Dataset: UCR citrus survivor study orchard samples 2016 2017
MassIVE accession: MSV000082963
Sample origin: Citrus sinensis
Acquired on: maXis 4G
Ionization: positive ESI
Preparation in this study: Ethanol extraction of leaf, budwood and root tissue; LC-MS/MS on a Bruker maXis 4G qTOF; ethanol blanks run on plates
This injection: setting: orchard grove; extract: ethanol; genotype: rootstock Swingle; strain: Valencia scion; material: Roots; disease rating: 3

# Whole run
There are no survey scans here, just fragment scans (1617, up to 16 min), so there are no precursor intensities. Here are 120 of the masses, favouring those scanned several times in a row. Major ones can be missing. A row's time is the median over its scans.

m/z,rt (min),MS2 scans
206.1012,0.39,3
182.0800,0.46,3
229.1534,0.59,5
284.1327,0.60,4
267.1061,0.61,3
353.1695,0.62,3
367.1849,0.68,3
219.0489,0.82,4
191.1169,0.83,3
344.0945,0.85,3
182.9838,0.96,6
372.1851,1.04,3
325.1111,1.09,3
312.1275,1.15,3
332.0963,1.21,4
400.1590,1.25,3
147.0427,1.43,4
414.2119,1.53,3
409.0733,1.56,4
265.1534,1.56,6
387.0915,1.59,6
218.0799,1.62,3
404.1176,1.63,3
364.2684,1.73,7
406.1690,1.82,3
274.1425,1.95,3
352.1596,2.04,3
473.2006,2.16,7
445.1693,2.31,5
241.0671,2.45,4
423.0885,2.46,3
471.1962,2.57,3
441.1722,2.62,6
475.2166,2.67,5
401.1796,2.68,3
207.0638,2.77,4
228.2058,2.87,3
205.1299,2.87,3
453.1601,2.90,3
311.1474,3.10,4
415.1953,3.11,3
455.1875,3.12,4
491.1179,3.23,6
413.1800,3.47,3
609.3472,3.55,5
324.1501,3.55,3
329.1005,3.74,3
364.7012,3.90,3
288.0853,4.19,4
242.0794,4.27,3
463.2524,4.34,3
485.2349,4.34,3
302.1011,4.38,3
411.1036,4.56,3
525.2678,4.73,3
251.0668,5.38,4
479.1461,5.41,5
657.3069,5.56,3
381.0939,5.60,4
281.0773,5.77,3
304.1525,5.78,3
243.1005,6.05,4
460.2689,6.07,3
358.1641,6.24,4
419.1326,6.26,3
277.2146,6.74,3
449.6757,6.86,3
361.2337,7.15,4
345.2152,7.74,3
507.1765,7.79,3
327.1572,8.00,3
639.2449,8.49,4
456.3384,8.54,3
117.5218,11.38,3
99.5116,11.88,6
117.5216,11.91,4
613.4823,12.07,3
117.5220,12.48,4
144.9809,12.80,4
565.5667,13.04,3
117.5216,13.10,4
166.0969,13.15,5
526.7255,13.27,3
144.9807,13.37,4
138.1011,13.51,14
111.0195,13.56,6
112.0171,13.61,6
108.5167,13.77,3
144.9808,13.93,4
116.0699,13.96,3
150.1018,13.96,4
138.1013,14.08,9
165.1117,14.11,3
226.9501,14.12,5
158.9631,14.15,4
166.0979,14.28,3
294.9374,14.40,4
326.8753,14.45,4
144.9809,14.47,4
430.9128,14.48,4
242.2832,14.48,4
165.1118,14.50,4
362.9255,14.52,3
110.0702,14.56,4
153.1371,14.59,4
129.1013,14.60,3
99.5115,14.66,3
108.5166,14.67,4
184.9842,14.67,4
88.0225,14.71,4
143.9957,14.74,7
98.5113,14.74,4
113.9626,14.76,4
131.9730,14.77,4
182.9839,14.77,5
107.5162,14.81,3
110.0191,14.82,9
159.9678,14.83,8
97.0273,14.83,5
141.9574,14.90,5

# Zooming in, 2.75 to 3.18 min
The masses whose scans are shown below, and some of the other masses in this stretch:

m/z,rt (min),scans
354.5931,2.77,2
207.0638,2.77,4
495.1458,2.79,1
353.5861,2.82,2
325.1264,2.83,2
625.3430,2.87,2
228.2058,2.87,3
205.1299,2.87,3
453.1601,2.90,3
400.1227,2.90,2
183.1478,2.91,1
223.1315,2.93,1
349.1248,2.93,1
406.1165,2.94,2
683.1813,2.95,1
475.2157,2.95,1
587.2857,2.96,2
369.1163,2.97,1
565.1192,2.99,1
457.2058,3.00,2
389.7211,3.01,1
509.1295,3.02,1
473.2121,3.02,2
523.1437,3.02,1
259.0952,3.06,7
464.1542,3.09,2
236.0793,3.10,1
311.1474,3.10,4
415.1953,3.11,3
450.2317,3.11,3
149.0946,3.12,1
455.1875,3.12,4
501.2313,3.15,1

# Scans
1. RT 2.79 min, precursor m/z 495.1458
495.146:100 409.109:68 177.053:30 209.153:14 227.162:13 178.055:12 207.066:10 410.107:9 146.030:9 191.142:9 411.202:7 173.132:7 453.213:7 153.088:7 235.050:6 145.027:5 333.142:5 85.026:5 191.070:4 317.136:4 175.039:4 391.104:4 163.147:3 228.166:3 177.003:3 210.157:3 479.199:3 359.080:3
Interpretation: [M+Na]+ of C21H28O12; a weak lead is COc1cc(C=CC(=O)OCC2OC(OC(C)(C)C(=O)O)C(O)C(O)C2O)cc(OC)c1O or something close to it.
Peaks:
495.146 precursor
209.153 C13H21O2+
191.142 C13H19O+
191.070 C11H11O3+
177.053 C10H9O3+
175.039 C10H7O3+
173.132 C13H17+
163.147 C12H19+
153.088 C7H14NaO2+
145.027 C9H5O2+
85.026 C2H6NaO2+

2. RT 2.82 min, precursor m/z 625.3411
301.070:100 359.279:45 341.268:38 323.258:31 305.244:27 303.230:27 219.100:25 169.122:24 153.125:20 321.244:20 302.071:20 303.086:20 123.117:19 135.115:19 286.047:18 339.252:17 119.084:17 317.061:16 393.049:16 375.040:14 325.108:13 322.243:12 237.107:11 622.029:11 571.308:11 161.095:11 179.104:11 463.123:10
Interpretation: Neutral losses: 3 H2O to 571.308. By mass alone: 169.122 C10H17O2+, 123.117 C9H15+. Formula: undetermined. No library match.

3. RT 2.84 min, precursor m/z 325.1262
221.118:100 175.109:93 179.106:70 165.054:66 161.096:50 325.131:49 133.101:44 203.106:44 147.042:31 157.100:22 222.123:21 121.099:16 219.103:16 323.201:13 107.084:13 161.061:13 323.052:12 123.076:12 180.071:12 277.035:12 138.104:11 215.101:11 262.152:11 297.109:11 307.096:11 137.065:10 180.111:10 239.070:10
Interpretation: Likely formula C16H20O7 ([M+H]+, ion C16H21O7+).
Peaks:
239.070 C15H11O3+
203.106 C13H15O2+ loss of C3H6O5
179.106 C11H15O2+ loss of C5H6O5
175.109 C12H15O+ loss of C4H6O6
165.054 C9H9O3+ loss of C7H12O4
161.096 C11H13O+ loss of C5H8O6
157.100 C12H13+ loss of C4H8O7
147.042 C9H7O2+ loss of C7H14O5
133.101 C10H13+ loss of C6H8O7
121.099 C9H13+
107.084 C8H11+

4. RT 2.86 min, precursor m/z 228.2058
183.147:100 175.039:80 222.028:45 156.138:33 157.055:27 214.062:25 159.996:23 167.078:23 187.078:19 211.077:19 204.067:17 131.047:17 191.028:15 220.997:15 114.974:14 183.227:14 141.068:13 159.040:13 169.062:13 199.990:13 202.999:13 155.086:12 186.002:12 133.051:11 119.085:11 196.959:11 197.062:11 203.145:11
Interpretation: Neutral losses: C2H7N to 183.147. By mass alone: 156.138 C9H18NO+. Formula: undetermined. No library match.

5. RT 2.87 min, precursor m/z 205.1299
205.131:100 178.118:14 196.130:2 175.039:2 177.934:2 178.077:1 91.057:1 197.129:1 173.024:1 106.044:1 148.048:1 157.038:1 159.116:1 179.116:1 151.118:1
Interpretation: Ion formula C10H18N2NaO+; adduct and structure open. This scan alone may not settle the call.
Peaks:
205.131 precursor
178.118 C9H17NNaO+ loss of HCN

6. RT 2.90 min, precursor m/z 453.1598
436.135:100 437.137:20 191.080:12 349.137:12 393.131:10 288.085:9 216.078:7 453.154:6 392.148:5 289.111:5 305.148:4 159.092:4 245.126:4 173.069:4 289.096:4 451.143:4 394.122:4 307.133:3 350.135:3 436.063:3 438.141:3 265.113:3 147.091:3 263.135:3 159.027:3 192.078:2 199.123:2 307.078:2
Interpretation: Tentative formulas, best first: C19H25N4O9+, score 0.71. The first would be C19H24N4O9 as [M+H]+. Assuming C19H25N4O9+: fragment formulas: 436.135 C19H22N3O9+, 349.137 C17H21N2O6+, 305.148 C16H21N2O4+, 289.111 C10H17N4O6+, 288.085 C15H14NO5+, 245.126 C14H17N2O2+, 216.078 C16H10N+, 191.080 C10H11N2O2+, 173.069 C10H9N2O+. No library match.

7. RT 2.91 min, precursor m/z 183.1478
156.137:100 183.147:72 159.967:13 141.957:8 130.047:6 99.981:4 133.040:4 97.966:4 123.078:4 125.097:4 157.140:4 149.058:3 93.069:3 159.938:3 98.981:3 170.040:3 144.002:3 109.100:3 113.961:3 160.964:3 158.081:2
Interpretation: Likely formula C10H18N2O ([M+H]+, ion C10H19N2O+). This scan alone may not settle the call.
Peaks:
183.147 precursor
156.137 C9H18NO+ loss of HCN

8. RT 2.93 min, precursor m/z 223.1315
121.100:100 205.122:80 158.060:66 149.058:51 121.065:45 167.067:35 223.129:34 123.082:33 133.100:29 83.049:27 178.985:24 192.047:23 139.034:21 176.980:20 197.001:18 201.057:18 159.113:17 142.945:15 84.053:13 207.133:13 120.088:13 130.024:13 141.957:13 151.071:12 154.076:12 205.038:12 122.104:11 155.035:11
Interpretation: Ion formula C13H19O3+; adduct and structure open.

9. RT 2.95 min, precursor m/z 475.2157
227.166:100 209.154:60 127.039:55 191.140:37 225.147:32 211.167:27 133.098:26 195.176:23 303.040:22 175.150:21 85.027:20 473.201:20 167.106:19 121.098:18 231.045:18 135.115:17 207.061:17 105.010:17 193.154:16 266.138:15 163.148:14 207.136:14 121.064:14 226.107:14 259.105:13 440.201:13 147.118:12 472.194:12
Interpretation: Tentative composition C22H35O11+. This scan alone may not settle the call.

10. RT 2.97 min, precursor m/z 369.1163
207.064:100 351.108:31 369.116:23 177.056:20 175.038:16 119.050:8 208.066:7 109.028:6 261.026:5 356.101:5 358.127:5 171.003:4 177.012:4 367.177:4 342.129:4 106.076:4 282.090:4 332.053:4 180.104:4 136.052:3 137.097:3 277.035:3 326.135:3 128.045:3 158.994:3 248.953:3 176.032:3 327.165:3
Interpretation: Tentative composition C17H21O9+.
Peaks:
369.116 precursor
351.108 C17H19O8+ loss of H2O
207.064 C11H11O4+ loss of C6H10O5
175.038 C10H7O3+ loss of C7H14O6
109.028 C6H5O2+

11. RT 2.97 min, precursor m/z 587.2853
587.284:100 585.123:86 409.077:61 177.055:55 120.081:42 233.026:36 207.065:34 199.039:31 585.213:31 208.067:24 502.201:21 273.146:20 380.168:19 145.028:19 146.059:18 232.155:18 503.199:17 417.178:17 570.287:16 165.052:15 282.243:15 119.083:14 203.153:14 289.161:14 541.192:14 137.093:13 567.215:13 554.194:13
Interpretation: Likely formula C33H38N4O6 ([M+H]+, ion C33H39N4O6+). This scan alone may not settle the call.
Peaks:
587.284 precursor
273.146 C17H21O3+
203.153 C13H19N2+
199.039 C12H7O3+
146.059 C9H8NO+
145.028 C9H5O2+
120.081 C8H10N+

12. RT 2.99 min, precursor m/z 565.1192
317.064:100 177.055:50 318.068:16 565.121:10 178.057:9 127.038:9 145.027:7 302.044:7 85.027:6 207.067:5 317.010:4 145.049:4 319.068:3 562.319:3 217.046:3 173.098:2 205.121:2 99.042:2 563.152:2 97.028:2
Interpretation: [M+H]+ of C25H24O15; a weak lead is COc1c(-c2ccc(O)c(O)c2)oc2cc(OC3OC(COC(=O)CC(=O)O)C(O)C(O)C3O)cc(O)c2c1=O or something close to it. Class: Flavonoids.
Peaks:
565.121 precursor
317.064 C16H13O7+
177.055 C10H9O3+
145.027 C9H5O2+
127.038 C6H7O3+
85.027 C4H5O2+

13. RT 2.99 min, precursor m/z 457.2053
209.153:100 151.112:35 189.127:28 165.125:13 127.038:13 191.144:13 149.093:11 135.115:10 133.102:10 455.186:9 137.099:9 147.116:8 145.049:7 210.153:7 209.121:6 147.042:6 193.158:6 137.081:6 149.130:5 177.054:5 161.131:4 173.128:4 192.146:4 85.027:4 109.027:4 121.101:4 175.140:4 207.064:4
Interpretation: Likely formula C22H32O10 ([M+H]+, ion C22H33O10+).
Peaks:
209.153 C13H21O2+
193.158 C13H21O+
189.127 C13H17O+
177.054 C10H9O3+
165.125 C11H17O+
161.131 C12H17+
151.112 C10H15O+
147.116 C11H15+
147.042 C9H7O2+
145.049 C6H9O4+
137.081 C5H13O4+
135.115 C10H15+
127.038 C6H7O3+
Ranked candidates for C22H32O10 [M+H]+:
CC1=CC(=O)CC(C)(C)C1C=CC(C)OC1OC(COC(=O)CC(=O)O)C(O)C(O)C1O (in silico), p=0.15
not listed, p=0.85

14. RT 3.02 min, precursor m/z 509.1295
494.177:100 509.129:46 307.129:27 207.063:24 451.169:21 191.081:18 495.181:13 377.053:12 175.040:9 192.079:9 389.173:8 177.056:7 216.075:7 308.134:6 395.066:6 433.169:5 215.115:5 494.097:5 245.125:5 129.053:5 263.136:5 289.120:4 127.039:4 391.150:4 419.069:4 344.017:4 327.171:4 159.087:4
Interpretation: Tentative composition C23H25O13+. Another ion of the same compound would help confirm this. Much of the strong signal is not assigned to this ion.

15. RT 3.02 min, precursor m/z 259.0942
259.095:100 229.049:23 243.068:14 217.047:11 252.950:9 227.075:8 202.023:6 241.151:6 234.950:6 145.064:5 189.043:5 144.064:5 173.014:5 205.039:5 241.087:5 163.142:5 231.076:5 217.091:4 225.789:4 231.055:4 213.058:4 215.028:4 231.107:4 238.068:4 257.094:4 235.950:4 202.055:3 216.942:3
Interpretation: Ion formula C15H15O4+; adduct and structure open. This scan alone may not settle the call.

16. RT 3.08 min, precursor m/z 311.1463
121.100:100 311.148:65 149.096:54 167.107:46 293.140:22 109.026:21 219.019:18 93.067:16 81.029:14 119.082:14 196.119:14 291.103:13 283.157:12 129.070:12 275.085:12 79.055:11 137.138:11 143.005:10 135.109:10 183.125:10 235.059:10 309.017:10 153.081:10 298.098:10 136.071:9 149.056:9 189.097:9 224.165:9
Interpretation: Tentative composition C16H23O6+. This scan alone may not settle the call.

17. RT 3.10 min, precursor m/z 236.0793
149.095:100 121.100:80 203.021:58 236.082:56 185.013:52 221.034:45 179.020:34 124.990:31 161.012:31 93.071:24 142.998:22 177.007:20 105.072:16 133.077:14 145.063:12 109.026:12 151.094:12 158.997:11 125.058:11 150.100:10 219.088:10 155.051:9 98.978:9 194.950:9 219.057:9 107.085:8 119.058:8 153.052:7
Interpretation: Formula: undetermined. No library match.

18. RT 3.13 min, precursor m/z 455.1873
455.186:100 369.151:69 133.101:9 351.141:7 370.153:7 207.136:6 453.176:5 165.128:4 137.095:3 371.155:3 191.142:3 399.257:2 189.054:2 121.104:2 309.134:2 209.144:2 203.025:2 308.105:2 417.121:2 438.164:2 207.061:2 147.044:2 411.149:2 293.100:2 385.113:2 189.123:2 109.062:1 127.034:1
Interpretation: Likely formula C20H32O10 ([M+Na]+, ion C20H32NaO10+). This scan alone may not settle the call.
Peaks:
455.186 precursor
207.136 C13H19O2+
137.095 C9H13O+
133.101 C10H13+

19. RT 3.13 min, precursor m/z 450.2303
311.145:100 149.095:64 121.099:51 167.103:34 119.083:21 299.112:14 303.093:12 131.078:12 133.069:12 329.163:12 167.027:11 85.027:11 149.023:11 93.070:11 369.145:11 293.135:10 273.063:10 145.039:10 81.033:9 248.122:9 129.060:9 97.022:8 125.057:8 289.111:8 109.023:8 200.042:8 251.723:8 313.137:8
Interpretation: Comes out with scan 18, and together they fit one molecule, C20H32O10, as [M+Na]+ there and [M+NH4]+ here. That would make the ion C20H36NO10+.

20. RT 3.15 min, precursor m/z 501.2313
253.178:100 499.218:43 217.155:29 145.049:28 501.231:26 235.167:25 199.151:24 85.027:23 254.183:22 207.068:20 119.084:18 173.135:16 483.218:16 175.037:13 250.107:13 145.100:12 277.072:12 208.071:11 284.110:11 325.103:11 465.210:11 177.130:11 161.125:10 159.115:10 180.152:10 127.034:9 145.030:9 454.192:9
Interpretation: Tentative composition C24H37O11+.
Peaks:
501.231 precursor
483.218 C24H35O10+ loss of H2O
465.210 C24H33O9+ loss of 2 H2O
277.072 C7H17O11+
253.178 C15H25O3+
235.167 C15H23O2+
175.037 C10H7O3+
159.115 C12H15+
145.100 C11H13+
145.049 C6H9O4+
119.084 C9H11+
85.027 C4H5O2+

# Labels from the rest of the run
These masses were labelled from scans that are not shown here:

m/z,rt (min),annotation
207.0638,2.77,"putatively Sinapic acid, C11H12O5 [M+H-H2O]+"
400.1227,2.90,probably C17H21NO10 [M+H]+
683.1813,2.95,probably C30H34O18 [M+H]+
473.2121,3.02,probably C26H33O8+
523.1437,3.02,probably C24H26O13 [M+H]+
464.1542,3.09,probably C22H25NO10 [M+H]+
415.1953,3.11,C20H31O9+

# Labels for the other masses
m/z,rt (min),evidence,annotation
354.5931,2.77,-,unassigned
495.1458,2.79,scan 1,"tentatively COc1cc(C=CC(=O)OCC2OC(OC(C)(C)C(=O)O)C(O)C(O)C2O)cc(OC)c1O or an isomer, C21H28O12 [M+Na]+"
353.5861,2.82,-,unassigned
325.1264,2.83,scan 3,probably C16H20O7 [M+H]+
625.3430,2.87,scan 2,unassigned
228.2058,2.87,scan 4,unassigned
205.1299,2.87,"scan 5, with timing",probably [M+Na]+ of the molecule that gives 183.1478 (C10H18N2O)
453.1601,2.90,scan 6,unassigned
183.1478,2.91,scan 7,probably C10H18N2O [M+H]+
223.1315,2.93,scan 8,probably C13H19O3+
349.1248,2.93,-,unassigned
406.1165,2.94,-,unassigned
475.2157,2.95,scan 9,tentatively C22H35O11+
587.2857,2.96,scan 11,probably C33H38N4O6 [M+H]+
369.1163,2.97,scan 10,tentatively C17H21O9+
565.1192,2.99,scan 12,"tentatively COc1c(-c2ccc(O)c(O)c2)oc2cc(OC3OC(COC(=O)CC(=O)O)C(O)C(O)C3O)cc(O)c2c1=O or an isomer, C25H24O15 [M+H]+"
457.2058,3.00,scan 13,probably C22H32O10 [M+H]+
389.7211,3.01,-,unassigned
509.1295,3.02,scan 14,tentatively C23H25O13+ (the spectrum may be mixed)
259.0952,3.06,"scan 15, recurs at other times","probably C15H15O4+ (perhaps background, or a peak's tail)"
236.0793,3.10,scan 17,unassigned
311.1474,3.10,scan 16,tentatively C16H23O6+
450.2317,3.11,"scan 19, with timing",probably [M+NH4]+ of the molecule that gives 455.1875 (C20H32O10)
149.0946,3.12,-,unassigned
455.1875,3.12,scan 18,probably C20H32O10 [M+Na]+
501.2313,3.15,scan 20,tentatively C24H37O11+

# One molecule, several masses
- At 2.91 min, 2 masses probably come from one molecule, C10H18N2O: 183.1478 [M+H]+ and 205.1299 [M+Na]+.
- At 3.12 min, 2 masses probably come from one molecule, C20H32O10: 455.1875 [M+Na]+ and 450.2317 [M+NH4]+.